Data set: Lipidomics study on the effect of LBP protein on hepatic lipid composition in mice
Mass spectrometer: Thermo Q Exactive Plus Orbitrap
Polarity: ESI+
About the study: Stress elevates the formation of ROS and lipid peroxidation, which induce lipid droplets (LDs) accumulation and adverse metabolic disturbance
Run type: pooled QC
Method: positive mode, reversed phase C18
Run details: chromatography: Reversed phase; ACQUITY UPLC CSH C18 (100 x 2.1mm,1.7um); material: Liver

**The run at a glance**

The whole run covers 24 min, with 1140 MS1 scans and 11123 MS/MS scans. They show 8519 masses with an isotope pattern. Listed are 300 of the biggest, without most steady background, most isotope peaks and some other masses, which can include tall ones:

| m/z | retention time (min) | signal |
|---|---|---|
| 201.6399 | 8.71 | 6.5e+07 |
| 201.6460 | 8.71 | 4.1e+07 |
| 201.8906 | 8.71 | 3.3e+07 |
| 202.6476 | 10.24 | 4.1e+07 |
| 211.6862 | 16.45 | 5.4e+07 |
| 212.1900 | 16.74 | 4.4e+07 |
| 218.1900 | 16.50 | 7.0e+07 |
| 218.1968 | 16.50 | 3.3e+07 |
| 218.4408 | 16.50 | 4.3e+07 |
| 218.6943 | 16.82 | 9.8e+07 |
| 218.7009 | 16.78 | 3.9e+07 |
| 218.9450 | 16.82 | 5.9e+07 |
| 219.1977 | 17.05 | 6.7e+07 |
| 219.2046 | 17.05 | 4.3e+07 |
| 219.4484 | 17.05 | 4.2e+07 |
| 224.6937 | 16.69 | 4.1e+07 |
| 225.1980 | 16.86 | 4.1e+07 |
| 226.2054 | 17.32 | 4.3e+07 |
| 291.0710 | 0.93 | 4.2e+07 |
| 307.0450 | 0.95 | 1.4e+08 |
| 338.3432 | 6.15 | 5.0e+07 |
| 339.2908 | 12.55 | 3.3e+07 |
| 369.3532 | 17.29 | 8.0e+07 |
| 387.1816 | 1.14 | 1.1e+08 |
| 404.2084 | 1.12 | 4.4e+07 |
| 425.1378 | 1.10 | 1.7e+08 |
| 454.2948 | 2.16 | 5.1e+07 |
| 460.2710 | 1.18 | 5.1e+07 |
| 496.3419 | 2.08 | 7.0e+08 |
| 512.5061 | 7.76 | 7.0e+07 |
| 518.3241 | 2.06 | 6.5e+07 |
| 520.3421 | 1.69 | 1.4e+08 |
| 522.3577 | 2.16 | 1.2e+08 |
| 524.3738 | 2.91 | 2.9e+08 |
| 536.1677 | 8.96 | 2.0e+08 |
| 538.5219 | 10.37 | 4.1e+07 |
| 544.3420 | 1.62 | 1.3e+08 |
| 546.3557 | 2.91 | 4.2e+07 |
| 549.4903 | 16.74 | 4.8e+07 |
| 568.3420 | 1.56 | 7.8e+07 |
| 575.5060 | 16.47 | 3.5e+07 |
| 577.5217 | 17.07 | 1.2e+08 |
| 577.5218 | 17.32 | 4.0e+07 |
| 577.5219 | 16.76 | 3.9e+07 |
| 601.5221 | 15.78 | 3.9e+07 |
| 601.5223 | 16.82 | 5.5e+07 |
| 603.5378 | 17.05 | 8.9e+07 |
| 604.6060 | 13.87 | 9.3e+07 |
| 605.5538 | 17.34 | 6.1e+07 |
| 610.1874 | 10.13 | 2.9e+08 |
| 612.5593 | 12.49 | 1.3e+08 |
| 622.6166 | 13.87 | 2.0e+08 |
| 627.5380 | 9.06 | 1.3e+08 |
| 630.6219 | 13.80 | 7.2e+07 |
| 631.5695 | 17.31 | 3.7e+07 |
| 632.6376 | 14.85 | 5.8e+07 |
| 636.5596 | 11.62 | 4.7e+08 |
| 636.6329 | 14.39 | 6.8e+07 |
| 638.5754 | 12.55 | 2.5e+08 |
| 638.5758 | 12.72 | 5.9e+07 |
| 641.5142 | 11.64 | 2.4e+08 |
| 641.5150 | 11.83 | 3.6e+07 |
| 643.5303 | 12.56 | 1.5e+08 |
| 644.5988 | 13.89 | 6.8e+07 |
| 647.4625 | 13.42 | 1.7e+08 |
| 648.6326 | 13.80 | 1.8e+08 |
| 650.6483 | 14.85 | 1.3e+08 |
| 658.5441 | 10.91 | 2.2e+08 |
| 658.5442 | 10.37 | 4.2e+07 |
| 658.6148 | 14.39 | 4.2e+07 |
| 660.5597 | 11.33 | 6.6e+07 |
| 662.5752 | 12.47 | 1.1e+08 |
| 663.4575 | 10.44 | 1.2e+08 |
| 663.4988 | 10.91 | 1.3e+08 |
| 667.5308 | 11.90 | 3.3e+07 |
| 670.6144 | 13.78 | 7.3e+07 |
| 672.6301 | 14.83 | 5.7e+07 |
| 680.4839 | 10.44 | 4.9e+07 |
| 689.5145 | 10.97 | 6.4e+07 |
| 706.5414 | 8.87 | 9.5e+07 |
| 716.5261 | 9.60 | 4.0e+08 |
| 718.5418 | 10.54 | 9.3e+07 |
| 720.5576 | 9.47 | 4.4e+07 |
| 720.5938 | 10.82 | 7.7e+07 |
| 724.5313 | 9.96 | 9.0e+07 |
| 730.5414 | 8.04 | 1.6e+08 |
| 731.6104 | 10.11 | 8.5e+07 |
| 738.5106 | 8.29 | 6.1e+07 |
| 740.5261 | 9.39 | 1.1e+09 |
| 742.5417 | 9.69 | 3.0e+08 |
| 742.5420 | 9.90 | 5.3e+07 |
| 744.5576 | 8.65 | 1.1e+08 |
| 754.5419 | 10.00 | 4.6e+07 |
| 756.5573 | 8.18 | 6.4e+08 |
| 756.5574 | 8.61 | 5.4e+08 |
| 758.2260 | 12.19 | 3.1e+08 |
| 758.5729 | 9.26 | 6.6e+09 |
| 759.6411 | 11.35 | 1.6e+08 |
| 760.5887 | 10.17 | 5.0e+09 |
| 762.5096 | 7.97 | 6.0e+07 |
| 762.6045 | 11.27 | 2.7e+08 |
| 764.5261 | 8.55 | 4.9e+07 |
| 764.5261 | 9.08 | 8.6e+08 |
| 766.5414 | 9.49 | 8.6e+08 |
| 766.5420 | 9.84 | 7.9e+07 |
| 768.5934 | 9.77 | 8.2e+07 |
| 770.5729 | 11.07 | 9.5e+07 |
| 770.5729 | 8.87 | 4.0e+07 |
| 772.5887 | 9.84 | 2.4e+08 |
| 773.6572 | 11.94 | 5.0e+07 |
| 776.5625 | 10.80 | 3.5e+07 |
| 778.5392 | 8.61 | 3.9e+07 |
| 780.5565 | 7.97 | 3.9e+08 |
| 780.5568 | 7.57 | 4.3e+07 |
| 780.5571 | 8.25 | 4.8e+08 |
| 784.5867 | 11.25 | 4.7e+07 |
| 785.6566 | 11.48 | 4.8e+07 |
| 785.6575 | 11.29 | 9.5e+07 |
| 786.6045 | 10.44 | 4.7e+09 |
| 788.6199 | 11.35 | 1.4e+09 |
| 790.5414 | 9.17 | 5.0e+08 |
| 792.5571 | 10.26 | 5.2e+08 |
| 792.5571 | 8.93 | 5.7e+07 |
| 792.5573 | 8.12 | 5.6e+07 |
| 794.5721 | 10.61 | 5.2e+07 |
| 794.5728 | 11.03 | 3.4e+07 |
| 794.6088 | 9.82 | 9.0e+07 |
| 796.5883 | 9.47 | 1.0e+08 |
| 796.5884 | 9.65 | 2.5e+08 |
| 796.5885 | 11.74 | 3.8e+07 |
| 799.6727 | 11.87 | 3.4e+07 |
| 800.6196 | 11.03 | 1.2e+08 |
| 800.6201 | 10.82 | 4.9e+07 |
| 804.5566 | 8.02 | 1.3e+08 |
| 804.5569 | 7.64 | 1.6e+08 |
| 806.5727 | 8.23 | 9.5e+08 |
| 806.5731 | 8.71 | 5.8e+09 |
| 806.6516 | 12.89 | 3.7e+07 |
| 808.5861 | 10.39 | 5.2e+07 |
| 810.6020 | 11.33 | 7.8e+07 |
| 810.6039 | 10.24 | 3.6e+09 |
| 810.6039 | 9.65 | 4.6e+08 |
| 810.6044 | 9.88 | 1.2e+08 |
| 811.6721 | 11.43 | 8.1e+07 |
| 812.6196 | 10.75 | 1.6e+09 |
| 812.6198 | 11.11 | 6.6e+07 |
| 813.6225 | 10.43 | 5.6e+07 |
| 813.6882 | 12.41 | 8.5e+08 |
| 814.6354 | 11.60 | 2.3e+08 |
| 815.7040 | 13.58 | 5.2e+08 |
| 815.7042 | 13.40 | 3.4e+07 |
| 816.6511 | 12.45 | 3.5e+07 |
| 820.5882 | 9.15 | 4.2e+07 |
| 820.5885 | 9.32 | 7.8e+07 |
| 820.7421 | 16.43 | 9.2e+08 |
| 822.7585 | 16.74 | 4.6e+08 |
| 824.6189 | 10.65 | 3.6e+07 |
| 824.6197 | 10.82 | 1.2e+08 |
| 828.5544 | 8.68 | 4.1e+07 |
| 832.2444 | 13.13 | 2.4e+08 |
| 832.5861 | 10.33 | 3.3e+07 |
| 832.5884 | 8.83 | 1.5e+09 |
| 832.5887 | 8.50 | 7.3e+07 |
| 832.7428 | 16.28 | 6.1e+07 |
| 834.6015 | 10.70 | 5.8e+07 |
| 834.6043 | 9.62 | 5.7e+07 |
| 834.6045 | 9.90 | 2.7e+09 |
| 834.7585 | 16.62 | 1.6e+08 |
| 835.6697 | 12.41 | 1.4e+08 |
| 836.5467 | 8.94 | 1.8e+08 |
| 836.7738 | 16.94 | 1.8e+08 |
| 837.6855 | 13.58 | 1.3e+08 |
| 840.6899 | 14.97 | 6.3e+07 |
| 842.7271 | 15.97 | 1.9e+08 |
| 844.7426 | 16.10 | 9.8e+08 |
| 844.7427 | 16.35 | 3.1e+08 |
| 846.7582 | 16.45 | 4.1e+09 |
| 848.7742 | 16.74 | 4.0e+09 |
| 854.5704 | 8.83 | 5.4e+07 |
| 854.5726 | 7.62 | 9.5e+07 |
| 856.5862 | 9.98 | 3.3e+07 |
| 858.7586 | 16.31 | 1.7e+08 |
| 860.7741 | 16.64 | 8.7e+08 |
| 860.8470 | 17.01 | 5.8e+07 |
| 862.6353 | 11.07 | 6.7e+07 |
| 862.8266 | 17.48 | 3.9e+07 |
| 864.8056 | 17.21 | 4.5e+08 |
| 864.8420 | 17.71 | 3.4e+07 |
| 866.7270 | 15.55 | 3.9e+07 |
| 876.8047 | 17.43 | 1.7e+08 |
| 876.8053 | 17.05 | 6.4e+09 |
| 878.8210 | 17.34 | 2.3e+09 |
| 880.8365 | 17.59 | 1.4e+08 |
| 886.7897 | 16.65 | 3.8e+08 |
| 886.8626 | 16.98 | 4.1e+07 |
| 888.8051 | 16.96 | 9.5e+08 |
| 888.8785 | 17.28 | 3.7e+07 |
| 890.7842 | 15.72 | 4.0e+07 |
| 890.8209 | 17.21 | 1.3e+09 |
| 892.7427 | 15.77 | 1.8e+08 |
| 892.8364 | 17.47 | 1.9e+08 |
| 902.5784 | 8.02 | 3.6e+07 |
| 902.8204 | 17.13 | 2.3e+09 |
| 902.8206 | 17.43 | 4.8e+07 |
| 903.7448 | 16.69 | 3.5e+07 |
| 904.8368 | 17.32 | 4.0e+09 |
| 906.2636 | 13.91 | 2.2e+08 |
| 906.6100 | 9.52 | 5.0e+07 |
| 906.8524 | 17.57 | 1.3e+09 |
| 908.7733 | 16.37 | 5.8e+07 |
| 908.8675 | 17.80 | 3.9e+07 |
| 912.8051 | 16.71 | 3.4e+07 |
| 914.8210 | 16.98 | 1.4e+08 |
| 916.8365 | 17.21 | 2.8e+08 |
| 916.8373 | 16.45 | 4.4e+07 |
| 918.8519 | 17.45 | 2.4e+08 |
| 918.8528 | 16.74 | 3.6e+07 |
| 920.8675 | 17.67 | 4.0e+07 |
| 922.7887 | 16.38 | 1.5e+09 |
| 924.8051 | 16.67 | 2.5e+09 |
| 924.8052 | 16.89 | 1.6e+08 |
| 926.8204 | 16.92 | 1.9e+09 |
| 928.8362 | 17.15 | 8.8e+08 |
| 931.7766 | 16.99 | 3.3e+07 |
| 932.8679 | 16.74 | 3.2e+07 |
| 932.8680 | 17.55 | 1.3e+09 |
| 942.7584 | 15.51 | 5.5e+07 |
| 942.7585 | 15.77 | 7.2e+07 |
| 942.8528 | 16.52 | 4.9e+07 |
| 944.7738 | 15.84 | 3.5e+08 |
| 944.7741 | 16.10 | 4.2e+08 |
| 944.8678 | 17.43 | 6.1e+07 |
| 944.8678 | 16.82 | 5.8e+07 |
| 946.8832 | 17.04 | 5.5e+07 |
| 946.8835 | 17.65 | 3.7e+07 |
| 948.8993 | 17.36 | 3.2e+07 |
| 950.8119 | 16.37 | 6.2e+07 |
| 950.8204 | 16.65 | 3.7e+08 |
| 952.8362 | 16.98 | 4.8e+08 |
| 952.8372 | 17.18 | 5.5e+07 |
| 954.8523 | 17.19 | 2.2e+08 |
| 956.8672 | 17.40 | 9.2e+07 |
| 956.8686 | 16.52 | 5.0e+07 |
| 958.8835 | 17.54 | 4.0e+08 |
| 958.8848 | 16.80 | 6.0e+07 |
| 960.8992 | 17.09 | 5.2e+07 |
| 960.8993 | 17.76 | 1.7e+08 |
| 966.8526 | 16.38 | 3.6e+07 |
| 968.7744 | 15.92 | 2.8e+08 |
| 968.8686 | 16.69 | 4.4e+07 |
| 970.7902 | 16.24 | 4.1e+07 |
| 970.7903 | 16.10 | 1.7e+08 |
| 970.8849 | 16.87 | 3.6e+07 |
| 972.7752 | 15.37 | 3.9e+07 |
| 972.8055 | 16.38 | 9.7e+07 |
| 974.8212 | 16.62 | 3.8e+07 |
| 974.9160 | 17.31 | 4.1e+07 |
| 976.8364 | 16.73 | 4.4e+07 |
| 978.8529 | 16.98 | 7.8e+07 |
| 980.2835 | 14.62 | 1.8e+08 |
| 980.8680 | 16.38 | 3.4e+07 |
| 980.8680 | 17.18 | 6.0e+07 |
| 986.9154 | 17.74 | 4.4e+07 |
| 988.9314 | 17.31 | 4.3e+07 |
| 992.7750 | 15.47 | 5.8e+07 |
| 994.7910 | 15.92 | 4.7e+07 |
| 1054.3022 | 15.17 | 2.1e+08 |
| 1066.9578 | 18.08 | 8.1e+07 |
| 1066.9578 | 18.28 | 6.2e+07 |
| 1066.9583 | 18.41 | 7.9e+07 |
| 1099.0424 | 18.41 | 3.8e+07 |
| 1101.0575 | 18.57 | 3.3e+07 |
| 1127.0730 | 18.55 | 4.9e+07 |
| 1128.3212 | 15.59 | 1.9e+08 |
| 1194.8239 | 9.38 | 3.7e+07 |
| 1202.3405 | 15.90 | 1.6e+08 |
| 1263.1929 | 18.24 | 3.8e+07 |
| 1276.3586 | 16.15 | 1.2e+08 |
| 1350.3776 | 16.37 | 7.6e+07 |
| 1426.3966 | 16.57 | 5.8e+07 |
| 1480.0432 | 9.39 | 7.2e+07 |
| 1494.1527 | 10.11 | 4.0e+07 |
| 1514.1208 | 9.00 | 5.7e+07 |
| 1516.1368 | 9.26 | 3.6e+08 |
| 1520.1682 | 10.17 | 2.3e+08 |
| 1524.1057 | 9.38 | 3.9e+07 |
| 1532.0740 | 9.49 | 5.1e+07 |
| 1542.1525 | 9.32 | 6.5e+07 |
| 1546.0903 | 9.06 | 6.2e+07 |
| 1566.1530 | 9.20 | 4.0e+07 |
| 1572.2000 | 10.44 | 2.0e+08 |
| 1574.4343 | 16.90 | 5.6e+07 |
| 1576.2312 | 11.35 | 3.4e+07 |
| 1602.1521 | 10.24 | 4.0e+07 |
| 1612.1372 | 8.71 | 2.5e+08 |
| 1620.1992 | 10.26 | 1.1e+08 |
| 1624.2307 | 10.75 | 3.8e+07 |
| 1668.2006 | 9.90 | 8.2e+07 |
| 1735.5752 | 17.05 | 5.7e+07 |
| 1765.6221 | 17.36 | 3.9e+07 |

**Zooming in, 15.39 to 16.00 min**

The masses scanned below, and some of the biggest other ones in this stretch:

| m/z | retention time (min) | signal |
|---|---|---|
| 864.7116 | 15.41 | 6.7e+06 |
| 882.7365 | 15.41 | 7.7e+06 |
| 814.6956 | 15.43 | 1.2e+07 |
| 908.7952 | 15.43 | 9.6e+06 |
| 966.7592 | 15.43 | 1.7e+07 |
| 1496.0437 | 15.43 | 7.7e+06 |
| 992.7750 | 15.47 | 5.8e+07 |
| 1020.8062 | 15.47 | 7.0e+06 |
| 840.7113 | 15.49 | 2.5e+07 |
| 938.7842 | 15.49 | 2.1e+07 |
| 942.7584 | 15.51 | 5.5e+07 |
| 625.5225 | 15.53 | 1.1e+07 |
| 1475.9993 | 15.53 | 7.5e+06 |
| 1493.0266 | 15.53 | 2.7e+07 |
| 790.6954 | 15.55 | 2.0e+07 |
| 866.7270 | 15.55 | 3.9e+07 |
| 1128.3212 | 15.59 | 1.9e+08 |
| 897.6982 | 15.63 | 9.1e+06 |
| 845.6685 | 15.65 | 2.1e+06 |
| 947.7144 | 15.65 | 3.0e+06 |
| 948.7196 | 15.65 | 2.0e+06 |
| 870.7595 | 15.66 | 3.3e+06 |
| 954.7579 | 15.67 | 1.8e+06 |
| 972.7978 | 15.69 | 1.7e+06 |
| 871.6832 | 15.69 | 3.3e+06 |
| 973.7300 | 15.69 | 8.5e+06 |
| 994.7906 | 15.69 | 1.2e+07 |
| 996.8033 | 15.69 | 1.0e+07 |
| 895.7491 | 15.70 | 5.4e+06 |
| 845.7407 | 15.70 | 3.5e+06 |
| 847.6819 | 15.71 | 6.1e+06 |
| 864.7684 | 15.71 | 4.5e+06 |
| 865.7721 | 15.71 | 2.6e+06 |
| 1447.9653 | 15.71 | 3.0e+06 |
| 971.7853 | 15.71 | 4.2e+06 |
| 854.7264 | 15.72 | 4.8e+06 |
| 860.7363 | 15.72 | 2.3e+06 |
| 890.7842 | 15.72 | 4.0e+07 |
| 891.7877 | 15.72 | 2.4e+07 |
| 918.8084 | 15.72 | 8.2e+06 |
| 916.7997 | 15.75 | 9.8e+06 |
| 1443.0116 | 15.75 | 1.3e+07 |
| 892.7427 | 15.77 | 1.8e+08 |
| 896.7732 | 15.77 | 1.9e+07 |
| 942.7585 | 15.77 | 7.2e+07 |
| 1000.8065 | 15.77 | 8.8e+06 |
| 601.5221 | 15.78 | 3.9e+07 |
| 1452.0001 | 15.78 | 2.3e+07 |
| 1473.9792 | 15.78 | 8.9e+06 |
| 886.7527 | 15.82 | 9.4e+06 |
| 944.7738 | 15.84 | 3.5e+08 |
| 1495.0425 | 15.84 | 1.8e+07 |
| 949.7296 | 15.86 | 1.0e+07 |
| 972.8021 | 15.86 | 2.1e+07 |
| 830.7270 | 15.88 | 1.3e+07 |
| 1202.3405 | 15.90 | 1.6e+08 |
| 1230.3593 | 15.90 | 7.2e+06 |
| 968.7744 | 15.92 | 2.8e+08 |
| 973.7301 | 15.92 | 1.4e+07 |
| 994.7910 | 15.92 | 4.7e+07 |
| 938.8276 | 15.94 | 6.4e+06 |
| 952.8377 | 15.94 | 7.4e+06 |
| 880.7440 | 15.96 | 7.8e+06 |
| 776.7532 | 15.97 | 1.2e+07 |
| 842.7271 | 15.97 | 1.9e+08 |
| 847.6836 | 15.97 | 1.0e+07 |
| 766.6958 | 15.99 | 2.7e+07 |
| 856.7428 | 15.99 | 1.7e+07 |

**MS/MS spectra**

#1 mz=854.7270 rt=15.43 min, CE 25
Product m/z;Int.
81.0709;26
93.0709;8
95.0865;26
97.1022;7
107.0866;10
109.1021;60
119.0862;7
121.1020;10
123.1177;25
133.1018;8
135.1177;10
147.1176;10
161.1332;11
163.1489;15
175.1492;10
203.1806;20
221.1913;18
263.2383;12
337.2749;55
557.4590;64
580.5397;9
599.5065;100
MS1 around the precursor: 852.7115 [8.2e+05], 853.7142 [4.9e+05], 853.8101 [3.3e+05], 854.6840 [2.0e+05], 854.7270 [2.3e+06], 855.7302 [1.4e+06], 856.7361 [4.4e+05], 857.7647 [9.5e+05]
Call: triacylglycerol; TG 51:6; C54H92O6; [M+NH4]+.
Peaks: 81.0709 C6H9+; 93.0709 C7H9+; 95.0865 C7H11+; 97.1022 C7H13+; 107.0866 C8H11+; 109.1021 C8H13+; 119.0862 C9H11+; 121.1020 C9H13+; 123.1177 C9H15+; 133.1018 C10H13+; 135.1177 C10H15+; 147.1176 C11H15+; 161.1332 C12H17+; 163.1489 C12H19+; 175.1492 C13H19+; 203.1806 C15H23+; 221.1913 C15H25O+; 263.2383 C18H31O+; 557.4590 C36H61O4+; 599.5065 C39H67O4+

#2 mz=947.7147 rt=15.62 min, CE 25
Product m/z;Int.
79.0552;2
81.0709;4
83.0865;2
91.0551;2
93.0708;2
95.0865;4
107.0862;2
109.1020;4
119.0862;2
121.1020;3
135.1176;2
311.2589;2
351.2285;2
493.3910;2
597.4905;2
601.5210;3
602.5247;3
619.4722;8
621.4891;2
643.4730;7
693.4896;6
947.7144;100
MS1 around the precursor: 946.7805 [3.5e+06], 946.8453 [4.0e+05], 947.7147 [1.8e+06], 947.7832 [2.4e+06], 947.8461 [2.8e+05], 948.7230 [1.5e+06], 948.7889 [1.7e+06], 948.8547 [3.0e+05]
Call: Ion formula C61H96NaO6+; adduct and structure open. A better scan would help confirm this. The spectrum may be mixed.
Peaks: 79.0552 C6H7+; 81.0709 C6H9+; 83.0865 C6H11+; 91.0551 C7H7+; 93.0708 C7H9+; 95.0865 C7H11+; 107.0862 C8H11+; 109.1020 C8H13+; 119.0862 C9H11+; 121.1020 C9H13+; 135.1176 C10H15+; 311.2589 C17H36NaO3+; 601.5210 C37H70NaO4+; 621.4891 C39H66NaO4+; 643.4730 C41H64NaO4+; 693.4896 C45H66NaO4+; 947.7144 C61H96NaO6+ precursor

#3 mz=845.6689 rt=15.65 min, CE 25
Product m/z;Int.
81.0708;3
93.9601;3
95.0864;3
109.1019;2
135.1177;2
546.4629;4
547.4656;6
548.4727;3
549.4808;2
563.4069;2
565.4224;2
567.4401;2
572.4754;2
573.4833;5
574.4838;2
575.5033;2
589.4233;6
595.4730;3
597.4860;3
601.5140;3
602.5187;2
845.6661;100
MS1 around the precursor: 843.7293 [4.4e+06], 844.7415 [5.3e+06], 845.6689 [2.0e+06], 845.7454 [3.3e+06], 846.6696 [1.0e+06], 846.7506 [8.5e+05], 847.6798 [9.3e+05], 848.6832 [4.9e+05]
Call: Ion formula C53H90NaO6+; adduct and structure open. A better scan would help confirm this. The spectrum may be mixed.

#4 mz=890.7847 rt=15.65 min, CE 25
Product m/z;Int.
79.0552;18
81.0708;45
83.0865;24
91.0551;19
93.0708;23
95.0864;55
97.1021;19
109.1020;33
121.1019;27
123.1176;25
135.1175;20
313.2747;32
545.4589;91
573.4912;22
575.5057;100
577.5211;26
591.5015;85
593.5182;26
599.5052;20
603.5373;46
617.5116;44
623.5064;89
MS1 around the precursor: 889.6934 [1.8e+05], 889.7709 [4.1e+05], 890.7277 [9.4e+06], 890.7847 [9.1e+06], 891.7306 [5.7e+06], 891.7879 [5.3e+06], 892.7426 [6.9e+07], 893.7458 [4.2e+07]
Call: Ion formula C55H104NO7+; adduct and structure open. The spectrum may be mixed.
Peaks: 79.0552 C6H7+; 81.0708 C6H9+; 83.0865 C6H11+; 91.0551 C7H7+; 93.0708 C7H9+; 95.0864 C7H11+; 97.1021 C7H13+; 109.1020 C8H13+; 121.1019 C9H13+; 123.1176 C9H15+; 135.1175 C10H15+; 545.4589 C35H61O4+; 573.4912 C37H65O4+; 591.5015 C37H67O5+; 593.5182 C37H69O5+; 603.5373 C39H71O4+

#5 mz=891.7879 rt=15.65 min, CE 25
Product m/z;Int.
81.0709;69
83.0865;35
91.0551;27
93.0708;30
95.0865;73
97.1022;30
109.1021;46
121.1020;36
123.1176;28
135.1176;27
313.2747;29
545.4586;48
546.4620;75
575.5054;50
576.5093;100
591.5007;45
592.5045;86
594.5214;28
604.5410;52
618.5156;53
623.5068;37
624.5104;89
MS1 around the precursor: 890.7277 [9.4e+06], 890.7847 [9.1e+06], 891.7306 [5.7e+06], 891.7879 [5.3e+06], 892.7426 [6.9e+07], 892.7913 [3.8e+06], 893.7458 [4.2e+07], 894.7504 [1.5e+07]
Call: Ion formula C55H104NO7+; adduct and structure open. The selected precursor is its M+1 isotope peak. The spectrum may be mixed.

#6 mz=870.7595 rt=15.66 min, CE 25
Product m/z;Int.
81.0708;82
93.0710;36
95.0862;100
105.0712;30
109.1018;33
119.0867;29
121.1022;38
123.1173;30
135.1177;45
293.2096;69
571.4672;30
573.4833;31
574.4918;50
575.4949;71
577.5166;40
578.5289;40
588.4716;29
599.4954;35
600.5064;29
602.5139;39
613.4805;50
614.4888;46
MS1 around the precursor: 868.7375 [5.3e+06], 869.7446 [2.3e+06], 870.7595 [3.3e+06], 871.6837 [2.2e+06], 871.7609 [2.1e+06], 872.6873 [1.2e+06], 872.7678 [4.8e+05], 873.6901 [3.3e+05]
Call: Ion formula C55H100NO6+; adduct and structure open.

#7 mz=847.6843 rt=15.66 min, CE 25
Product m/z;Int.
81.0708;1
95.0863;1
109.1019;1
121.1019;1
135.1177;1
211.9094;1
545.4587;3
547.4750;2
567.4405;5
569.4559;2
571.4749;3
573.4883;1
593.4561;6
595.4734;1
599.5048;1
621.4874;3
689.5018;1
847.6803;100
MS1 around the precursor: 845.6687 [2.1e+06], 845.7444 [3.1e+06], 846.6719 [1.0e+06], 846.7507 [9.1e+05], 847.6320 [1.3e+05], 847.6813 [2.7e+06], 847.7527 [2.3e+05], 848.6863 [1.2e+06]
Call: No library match. No formula scored well. Low-mass fragments fit 135.1177 C10H15+, 121.1019 C9H13+, 109.1019 C8H13+, 95.0863 C7H11+, 81.0708 C6H9+.

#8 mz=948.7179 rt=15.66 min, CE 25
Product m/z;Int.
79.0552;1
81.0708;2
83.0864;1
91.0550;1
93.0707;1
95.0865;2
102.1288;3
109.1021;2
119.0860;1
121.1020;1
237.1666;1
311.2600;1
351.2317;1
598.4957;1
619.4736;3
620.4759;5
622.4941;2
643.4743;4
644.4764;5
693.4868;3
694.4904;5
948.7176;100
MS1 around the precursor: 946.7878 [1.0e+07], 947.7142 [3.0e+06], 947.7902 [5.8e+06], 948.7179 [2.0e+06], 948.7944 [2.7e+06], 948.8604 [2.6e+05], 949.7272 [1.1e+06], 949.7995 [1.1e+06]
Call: Ion formula C61H96NaO6+; adduct and structure open. The selected precursor is its M+1 isotope peak. The spectrum may be mixed.

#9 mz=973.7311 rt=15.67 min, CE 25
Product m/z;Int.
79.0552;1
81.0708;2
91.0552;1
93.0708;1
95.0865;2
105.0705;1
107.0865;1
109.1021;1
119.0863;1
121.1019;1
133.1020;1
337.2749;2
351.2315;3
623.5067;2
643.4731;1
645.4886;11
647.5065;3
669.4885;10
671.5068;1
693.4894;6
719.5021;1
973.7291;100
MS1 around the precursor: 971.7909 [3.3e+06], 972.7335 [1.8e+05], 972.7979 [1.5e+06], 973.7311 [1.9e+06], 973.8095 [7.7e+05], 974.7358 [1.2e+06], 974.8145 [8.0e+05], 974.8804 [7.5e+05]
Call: C63H98NaO6+; most likely C63H98O6 as [M+Na]+. No structure assigned.
Peaks: 79.0552 C6H7+; 81.0708 C6H9+; 91.0552 C7H7+; 93.0708 C7H9+; 95.0865 C7H11+; 105.0705 C8H9+; 107.0865 C8H11+; 109.1021 C8H13+; 119.0863 C9H11+; 121.1019 C9H13+; 133.1020 C10H13+; 337.2749 C19H38NaO3+; 351.2315 C22H32NaO2+; 643.4731 C41H64NaO4+; 645.4886 C41H66NaO4+; 669.4885 C43H66NaO4+; 693.4894 C45H66NaO4+; 973.7291 C63H98NaO6+ precursor

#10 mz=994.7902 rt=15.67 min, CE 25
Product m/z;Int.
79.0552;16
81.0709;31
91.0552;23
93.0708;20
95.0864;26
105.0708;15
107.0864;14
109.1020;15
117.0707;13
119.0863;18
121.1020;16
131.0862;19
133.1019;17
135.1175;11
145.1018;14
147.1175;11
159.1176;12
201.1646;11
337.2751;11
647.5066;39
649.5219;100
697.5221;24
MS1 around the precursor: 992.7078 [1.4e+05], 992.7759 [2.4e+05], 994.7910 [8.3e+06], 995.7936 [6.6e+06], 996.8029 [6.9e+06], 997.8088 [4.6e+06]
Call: [M+NH4]+ of TG 62:13, C65H100O6 (rule-based lipid annotation). Only the total of carbons and double bonds is known.
Peaks: 79.0552 C6H7+; 81.0709 C6H9+; 91.0552 C7H7+; 93.0708 C7H9+; 95.0864 C7H11+; 105.0708 C8H9+; 107.0864 C8H11+; 109.1020 C8H13+; 117.0707 C9H9+; 119.0863 C9H11+; 121.1020 C9H13+; 131.0862 C10H11+; 133.1019 C10H13+; 135.1175 C10H15+; 145.1018 C11H13+; 147.1175 C11H15+; 159.1176 C12H15+; 201.1646 C15H21+; 647.5066 C43H67O4+; 649.5219 C43H69O4+; 697.5221 C47H69O4+

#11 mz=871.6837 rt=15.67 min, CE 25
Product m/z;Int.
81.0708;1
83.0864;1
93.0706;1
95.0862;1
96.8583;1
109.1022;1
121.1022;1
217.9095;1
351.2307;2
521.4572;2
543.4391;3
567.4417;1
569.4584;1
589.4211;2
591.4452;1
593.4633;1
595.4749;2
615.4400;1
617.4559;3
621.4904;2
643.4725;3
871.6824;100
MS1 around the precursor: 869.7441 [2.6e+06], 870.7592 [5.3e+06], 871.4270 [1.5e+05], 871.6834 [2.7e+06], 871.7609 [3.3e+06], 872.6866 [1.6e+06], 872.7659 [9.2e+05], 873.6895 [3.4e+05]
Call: Best ion formula, uncertain: C55H92NaO6+. The spectrum may be mixed.
Peaks: 81.0708 C6H9+; 83.0864 C6H11+; 93.0706 C7H9+; 95.0862 C7H11+; 109.1022 C8H13+; 121.1022 C9H13+; 521.4572 C31H62NaO4+; 567.4417 C35H60NaO4+; 569.4584 C35H62NaO4+; 593.4633 C39H61O4+; 621.4904 C39H66NaO4+; 643.4725 C41H64NaO4+; 871.6824 C55H92NaO6+ precursor

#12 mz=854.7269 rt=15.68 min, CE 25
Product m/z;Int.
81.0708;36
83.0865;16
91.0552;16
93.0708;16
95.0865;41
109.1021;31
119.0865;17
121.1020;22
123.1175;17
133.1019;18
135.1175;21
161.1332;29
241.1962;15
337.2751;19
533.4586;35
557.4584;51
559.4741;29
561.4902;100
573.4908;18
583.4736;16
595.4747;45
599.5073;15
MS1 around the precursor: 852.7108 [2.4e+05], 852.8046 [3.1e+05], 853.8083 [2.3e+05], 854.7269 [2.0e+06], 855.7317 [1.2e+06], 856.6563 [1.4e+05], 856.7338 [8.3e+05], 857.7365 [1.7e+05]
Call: [M+NH4]+ of TG 51:6, C54H92O6 (rule-based lipid annotation).
Peaks: 81.0708 C6H9+; 83.0865 C6H11+; 91.0552 C7H7+; 93.0708 C7H9+; 95.0865 C7H11+; 109.1021 C8H13+; 119.0865 C9H11+; 121.1020 C9H13+; 123.1175 C9H15+; 133.1019 C10H13+; 135.1175 C10H15+; 161.1332 C12H17+; 241.1962 C18H25+; 561.4902 C36H65O4+; 573.4908 C37H65O4+; 595.4747 C39H63O4+; 599.5073 C39H67O4+

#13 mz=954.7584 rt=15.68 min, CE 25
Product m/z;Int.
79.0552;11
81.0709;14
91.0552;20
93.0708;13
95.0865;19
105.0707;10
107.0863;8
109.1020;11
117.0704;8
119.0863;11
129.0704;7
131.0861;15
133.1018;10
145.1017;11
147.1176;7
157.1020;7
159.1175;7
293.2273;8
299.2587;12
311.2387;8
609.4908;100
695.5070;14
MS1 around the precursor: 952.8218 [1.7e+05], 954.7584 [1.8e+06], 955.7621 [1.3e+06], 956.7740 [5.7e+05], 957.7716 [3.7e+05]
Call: triacylglycerol; TG 59:12; C62H96O6; [M+NH4]+.
Peaks: 79.0552 C6H7+; 81.0709 C6H9+; 91.0552 C7H7+; 93.0708 C7H9+; 95.0865 C7H11+; 105.0707 C8H9+; 107.0863 C8H11+; 109.1020 C8H13+; 117.0704 C9H9+; 119.0863 C9H11+; 129.0704 C10H9+; 131.0861 C10H11+; 133.1018 C10H13+; 145.1017 C11H13+; 147.1176 C11H15+; 157.1020 C12H13+; 159.1175 C12H15+; 311.2387 C22H31O+; 609.4908 C40H65O4+; 695.5070 C47H67O4+

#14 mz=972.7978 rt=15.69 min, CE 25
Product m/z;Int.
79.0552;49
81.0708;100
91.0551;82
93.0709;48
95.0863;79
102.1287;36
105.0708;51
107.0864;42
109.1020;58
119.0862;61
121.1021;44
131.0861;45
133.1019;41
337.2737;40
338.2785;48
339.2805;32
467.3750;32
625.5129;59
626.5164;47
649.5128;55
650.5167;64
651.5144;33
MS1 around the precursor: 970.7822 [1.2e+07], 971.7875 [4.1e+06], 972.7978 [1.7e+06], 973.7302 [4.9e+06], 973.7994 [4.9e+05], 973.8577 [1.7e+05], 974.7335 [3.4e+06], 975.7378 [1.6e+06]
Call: Ion formula C63H104NO6+; adduct and structure open. Likely class: Glycerolipids. The selected precursor is its M+2 isotope peak.

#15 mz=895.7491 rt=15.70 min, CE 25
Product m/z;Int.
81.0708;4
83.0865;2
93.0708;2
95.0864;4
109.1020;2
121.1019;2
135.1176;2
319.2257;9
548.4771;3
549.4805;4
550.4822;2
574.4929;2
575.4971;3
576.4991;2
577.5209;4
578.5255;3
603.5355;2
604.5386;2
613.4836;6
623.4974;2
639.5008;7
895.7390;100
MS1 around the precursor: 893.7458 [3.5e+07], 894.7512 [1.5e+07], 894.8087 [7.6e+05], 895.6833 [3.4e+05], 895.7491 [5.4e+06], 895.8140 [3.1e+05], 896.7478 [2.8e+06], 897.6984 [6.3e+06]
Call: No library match. No formula scored well. Low-mass fragments fit 135.1176 C10H15+, 121.1019 C9H13+, 109.1020 C8H13+, 95.0864 C7H11+, 93.0708 C7H9+, 83.0865 C6H11+, 81.0708 C6H9+.

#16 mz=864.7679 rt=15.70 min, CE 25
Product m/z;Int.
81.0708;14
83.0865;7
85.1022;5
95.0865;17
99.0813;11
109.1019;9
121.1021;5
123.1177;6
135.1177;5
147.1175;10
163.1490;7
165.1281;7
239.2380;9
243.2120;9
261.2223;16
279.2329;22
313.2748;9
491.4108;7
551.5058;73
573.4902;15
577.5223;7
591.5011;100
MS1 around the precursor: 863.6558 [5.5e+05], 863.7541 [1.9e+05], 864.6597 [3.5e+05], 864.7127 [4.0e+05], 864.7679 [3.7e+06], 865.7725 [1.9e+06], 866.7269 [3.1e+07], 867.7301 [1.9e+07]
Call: Best ion formula, uncertain: C53H102NO7+.
Peaks: 81.0708 C6H9+; 83.0865 C6H11+; 85.1022 C6H13+; 95.0865 C7H11+; 99.0813 C6H11O+; 109.1019 C8H13+; 121.1021 C9H13+; 123.1177 C9H15+; 135.1177 C10H15+; 147.1175 C11H15+; 163.1490 C12H19+; 165.1281 C11H17O+; 239.2380 C16H31O+; 243.2120 C18H27+; 551.5058 C35H67O4+; 577.5223 C37H69O4+; 591.5011 C37H67O5+

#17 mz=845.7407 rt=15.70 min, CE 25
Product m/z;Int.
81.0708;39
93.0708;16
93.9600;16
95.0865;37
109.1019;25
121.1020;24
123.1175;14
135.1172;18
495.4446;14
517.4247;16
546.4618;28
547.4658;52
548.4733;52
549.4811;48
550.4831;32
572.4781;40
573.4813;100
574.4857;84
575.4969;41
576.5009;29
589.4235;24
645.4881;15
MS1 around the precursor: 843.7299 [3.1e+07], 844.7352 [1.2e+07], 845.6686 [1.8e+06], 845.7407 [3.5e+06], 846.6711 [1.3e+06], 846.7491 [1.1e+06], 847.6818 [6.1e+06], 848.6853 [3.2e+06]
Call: Best ion formula, uncertain: C52H97N2O6+. This ion alone may not settle the call.
Peaks: 81.0708 C6H9+; 93.0708 C7H9+; 95.0865 C7H11+; 109.1019 C8H13+; 121.1020 C9H13+; 123.1175 C9H15+; 135.1172 C10H15+; 495.4446 C31H59O4+; 517.4247 C28H57N2O6+; 547.4658 C34H61NO4+•; 548.4733 C34H62NO4+; 549.4811 C34H63NO4+•; 573.4813 C36H63NO4+•; 574.4857 C36H64NO4+; 575.4969 C36H65NO4+•

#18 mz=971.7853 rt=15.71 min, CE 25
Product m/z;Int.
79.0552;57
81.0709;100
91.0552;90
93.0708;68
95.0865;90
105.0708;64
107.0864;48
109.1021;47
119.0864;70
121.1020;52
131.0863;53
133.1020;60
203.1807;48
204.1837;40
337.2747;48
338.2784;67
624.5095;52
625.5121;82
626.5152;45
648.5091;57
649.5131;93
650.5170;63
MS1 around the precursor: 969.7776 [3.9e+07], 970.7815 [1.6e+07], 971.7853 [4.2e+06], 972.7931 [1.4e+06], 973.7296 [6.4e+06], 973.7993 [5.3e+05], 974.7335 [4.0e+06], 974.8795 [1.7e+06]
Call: Ion formula C62H103N2O6+; adduct and structure open. This ion alone may not settle the call.
Peaks: 79.0552 C6H7+; 81.0709 C6H9+; 91.0552 C7H7+; 93.0708 C7H9+; 95.0865 C7H11+; 105.0708 C8H9+; 107.0864 C8H11+; 109.1021 C8H13+; 119.0864 C9H11+; 121.1020 C9H13+; 131.0863 C10H11+; 133.1020 C10H13+; 203.1807 C15H23+; 649.5131 C42H67NO4+•

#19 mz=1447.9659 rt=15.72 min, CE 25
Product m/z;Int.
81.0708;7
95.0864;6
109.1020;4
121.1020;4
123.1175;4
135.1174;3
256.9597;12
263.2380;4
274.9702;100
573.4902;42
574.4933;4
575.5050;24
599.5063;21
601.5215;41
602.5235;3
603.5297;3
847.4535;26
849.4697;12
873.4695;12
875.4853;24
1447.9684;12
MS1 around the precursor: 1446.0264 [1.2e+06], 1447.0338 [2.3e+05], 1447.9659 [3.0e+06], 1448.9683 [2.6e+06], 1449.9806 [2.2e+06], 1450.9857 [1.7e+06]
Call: Best ion formula, uncertain: C79H142NaO17P2+. Much of the strong signal is not assigned to this ion.

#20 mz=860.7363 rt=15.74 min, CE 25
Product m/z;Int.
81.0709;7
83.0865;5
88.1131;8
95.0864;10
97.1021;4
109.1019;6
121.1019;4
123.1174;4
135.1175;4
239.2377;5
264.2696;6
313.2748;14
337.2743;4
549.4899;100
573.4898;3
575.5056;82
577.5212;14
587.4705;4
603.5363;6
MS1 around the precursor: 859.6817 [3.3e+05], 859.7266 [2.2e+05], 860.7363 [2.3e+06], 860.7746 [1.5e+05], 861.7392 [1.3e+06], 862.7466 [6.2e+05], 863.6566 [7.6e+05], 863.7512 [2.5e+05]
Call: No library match. No formula scored well. Low-mass fragments fit 109.1019 C8H13+, 95.0864 C7H11+, 88.1131 C5H14N+, 81.0709 C6H9+.

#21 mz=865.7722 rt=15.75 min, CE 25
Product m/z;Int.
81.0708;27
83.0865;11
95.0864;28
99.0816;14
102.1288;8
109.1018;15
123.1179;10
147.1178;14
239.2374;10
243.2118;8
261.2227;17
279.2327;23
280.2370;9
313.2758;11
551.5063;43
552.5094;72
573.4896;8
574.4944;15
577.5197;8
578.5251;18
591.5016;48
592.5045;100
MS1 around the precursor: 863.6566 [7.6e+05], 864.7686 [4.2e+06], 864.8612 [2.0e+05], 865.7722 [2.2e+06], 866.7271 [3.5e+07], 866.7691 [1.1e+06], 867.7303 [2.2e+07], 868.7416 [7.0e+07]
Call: Ion formula C53H102NO7+; adduct and structure open. The selected precursor is its M+1 isotope peak.

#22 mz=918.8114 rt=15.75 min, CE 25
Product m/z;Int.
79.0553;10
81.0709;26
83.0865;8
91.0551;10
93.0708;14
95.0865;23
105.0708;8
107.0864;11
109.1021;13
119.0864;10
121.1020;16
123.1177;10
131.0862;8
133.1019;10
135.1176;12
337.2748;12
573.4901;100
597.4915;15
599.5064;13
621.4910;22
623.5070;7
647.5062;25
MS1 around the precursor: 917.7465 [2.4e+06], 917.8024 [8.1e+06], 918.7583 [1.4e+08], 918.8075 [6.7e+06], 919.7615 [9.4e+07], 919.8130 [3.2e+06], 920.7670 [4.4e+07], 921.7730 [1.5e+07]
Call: Best ion formula, uncertain: C57H108NO7+. The spectrum may be mixed.

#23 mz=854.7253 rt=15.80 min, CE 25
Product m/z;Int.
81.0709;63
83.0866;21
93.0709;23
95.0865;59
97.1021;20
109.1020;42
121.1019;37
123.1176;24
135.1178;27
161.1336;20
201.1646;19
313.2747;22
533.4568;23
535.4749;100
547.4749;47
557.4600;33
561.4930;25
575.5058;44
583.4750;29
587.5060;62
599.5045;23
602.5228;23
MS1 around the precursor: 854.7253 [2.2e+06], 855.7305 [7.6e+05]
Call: triacylglycerol; TG 51:6; C54H92O6; [M+NH4]+.
Peaks: 81.0709 C6H9+; 83.0866 C6H11+; 93.0709 C7H9+; 95.0865 C7H11+; 97.1021 C7H13+; 109.1020 C8H13+; 121.1019 C9H13+; 123.1176 C9H15+; 135.1178 C10H15+; 161.1336 C12H17+; 201.1646 C15H21+; 535.4749 C34H63O4+; 547.4749 C35H63O4+; 557.4600 C36H61O4+; 561.4930 C36H65O4+; 583.4750 C38H63O4+; 587.5060 C38H67O4+

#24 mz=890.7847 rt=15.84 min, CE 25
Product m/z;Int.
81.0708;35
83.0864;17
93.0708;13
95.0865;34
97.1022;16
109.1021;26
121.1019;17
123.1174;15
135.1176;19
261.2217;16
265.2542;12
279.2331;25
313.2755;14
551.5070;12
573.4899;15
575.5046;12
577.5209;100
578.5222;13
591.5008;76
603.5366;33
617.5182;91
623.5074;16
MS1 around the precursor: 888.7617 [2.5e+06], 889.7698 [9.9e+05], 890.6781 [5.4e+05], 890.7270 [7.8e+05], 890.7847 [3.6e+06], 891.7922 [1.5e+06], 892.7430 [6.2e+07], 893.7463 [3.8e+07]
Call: Best ion formula, uncertain: C55H104NO7+.
Peaks: 81.0708 C6H9+; 83.0864 C6H11+; 93.0708 C7H9+; 95.0865 C7H11+; 97.1022 C7H13+; 109.1021 C8H13+; 121.1019 C9H13+; 123.1174 C9H15+; 135.1176 C10H15+; 265.2542 C18H33O+; 279.2331 C18H31O2+; 313.2755 C19H37O3+; 551.5070 C35H67O4+; 617.5182 C39H69O5+

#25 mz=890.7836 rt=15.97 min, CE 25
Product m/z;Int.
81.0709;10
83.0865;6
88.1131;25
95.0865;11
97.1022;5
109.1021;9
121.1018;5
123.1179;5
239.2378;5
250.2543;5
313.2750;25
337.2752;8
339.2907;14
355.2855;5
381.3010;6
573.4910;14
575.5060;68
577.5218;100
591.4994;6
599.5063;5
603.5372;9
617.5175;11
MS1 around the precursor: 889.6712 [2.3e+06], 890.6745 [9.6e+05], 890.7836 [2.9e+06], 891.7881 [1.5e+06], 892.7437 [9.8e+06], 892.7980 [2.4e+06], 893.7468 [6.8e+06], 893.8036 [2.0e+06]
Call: Ion formula C55H104NO7+; adduct and structure open.
Peaks: 81.0709 C6H9+; 83.0865 C6H11+; 95.0865 C7H11+; 97.1022 C7H13+; 109.1021 C8H13+; 121.1018 C9H13+; 123.1179 C9H15+; 250.2543 C17H32N+; 337.2752 C21H37O3+; 573.4910 C37H65O4+; 575.5060 C37H67O4+; 577.5218 C37H69O4+; 617.5175 C39H69O5+

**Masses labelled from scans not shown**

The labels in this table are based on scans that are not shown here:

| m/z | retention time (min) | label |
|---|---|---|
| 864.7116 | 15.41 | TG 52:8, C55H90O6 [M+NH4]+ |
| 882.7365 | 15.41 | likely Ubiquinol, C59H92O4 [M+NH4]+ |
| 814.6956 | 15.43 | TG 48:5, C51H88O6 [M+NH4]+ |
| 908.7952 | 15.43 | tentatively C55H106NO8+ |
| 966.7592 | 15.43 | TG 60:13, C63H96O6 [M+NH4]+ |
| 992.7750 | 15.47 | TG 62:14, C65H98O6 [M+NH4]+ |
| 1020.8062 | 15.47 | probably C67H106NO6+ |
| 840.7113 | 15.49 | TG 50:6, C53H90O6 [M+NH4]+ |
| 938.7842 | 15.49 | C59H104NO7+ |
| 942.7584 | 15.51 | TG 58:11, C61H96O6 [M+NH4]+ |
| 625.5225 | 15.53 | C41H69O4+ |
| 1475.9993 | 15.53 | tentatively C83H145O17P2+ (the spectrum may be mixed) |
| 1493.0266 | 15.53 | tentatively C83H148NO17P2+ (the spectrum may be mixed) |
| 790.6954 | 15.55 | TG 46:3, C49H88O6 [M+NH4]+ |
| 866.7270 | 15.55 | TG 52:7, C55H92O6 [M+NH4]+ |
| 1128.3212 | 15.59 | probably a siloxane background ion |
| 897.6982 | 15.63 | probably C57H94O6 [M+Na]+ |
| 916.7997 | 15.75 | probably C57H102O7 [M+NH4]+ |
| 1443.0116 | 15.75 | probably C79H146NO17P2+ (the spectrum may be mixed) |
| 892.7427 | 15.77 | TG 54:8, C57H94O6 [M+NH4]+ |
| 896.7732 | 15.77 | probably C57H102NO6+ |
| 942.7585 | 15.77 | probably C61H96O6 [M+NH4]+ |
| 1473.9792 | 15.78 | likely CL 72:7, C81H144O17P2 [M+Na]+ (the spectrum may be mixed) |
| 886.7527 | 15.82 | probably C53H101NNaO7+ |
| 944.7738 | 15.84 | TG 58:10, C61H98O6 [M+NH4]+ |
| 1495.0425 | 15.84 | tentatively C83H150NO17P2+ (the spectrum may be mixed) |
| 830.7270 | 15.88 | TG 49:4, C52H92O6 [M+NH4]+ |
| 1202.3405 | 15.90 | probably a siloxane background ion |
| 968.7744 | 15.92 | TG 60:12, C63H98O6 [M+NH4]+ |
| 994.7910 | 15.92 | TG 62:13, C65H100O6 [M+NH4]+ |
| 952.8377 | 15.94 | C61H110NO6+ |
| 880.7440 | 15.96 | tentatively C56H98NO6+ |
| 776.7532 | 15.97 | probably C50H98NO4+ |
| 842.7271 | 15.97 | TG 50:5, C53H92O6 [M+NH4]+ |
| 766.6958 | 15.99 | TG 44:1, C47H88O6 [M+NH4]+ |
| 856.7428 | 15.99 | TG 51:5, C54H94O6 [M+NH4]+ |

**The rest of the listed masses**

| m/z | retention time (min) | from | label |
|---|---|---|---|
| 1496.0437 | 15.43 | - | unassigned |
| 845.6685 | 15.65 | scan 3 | probably C53H90NaO6+ (the spectrum may be mixed) |
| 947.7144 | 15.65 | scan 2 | probably C61H96NaO6+ (the spectrum may be mixed) |
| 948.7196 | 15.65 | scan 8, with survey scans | probably an isotope peak of 947.7144 |
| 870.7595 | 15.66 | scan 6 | probably C55H100NO6+ |
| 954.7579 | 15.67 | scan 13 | TG 59:12, C62H96O6 [M+NH4]+ |
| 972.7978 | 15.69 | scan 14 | perhaps an isotope peak of C63H104NO6+ |
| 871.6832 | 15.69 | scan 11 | tentatively C55H92NaO6+ (the spectrum may be mixed) |
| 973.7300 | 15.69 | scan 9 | probably C63H98O6 [M+Na]+ |
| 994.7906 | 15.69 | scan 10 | TG 62:13, C65H100O6 [M+NH4]+ |
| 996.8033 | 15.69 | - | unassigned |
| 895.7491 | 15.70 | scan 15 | unassigned |
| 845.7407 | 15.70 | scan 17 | tentatively C52H97N2O6+ |
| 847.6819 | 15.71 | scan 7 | unassigned |
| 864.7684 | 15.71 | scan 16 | tentatively C53H102NO7+ |
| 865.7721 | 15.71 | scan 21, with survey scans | probably an isotope peak of 864.7684 |
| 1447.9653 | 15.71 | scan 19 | tentatively C79H142NaO17P2+ (the spectrum may be mixed) |
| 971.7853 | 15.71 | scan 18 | probably C62H103N2O6+ |
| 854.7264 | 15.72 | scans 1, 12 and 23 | TG 51:6, C54H92O6 [M+NH4]+ |
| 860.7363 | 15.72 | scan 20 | unassigned |
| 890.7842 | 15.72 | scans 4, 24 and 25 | C55H104NO7+ (the spectrum may be mixed) |
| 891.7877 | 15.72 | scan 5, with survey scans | probably an isotope peak of 890.7842 |
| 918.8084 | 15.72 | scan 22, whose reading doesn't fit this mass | unassigned |
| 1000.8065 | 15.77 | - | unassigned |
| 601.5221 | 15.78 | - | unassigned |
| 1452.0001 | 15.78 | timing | probably [M+H]+ of the molecule that gives 1473.9792 (likely CL 72:7) |
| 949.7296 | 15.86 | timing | probably [M+Na]+ of the molecule that gives 944.7738 (TG 58:10) |
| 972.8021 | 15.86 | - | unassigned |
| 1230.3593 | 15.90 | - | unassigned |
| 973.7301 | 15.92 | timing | probably [M+Na]+ of the molecule that gives 968.7744 (TG 60:12) |
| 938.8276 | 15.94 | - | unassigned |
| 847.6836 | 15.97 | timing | probably [M+Na]+ of the molecule that gives 842.7271 (TG 50:5) |

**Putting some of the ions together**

- At 15.78 min, 2 masses probably come from one molecule, likely CL 72:7 (C81H144O17P2): 1473.9792 [M+Na]+ and 1452.0001 [M+H]+.
- At 15.84 min, 2 masses probably come from one molecule, TG 58:10 (C61H98O6): 944.7738 [M+NH4]+ and 949.7296 [M+Na]+.
- At 15.92 min, 2 masses probably come from one molecule, TG 60:12 (C63H98O6): 968.7744 [M+NH4]+ and 973.7301 [M+Na]+.
- At 15.97 min, 2 masses probably come from one molecule, TG 50:5 (C53H92O6): 842.7271 [M+NH4]+ and 847.6836 [M+Na]+.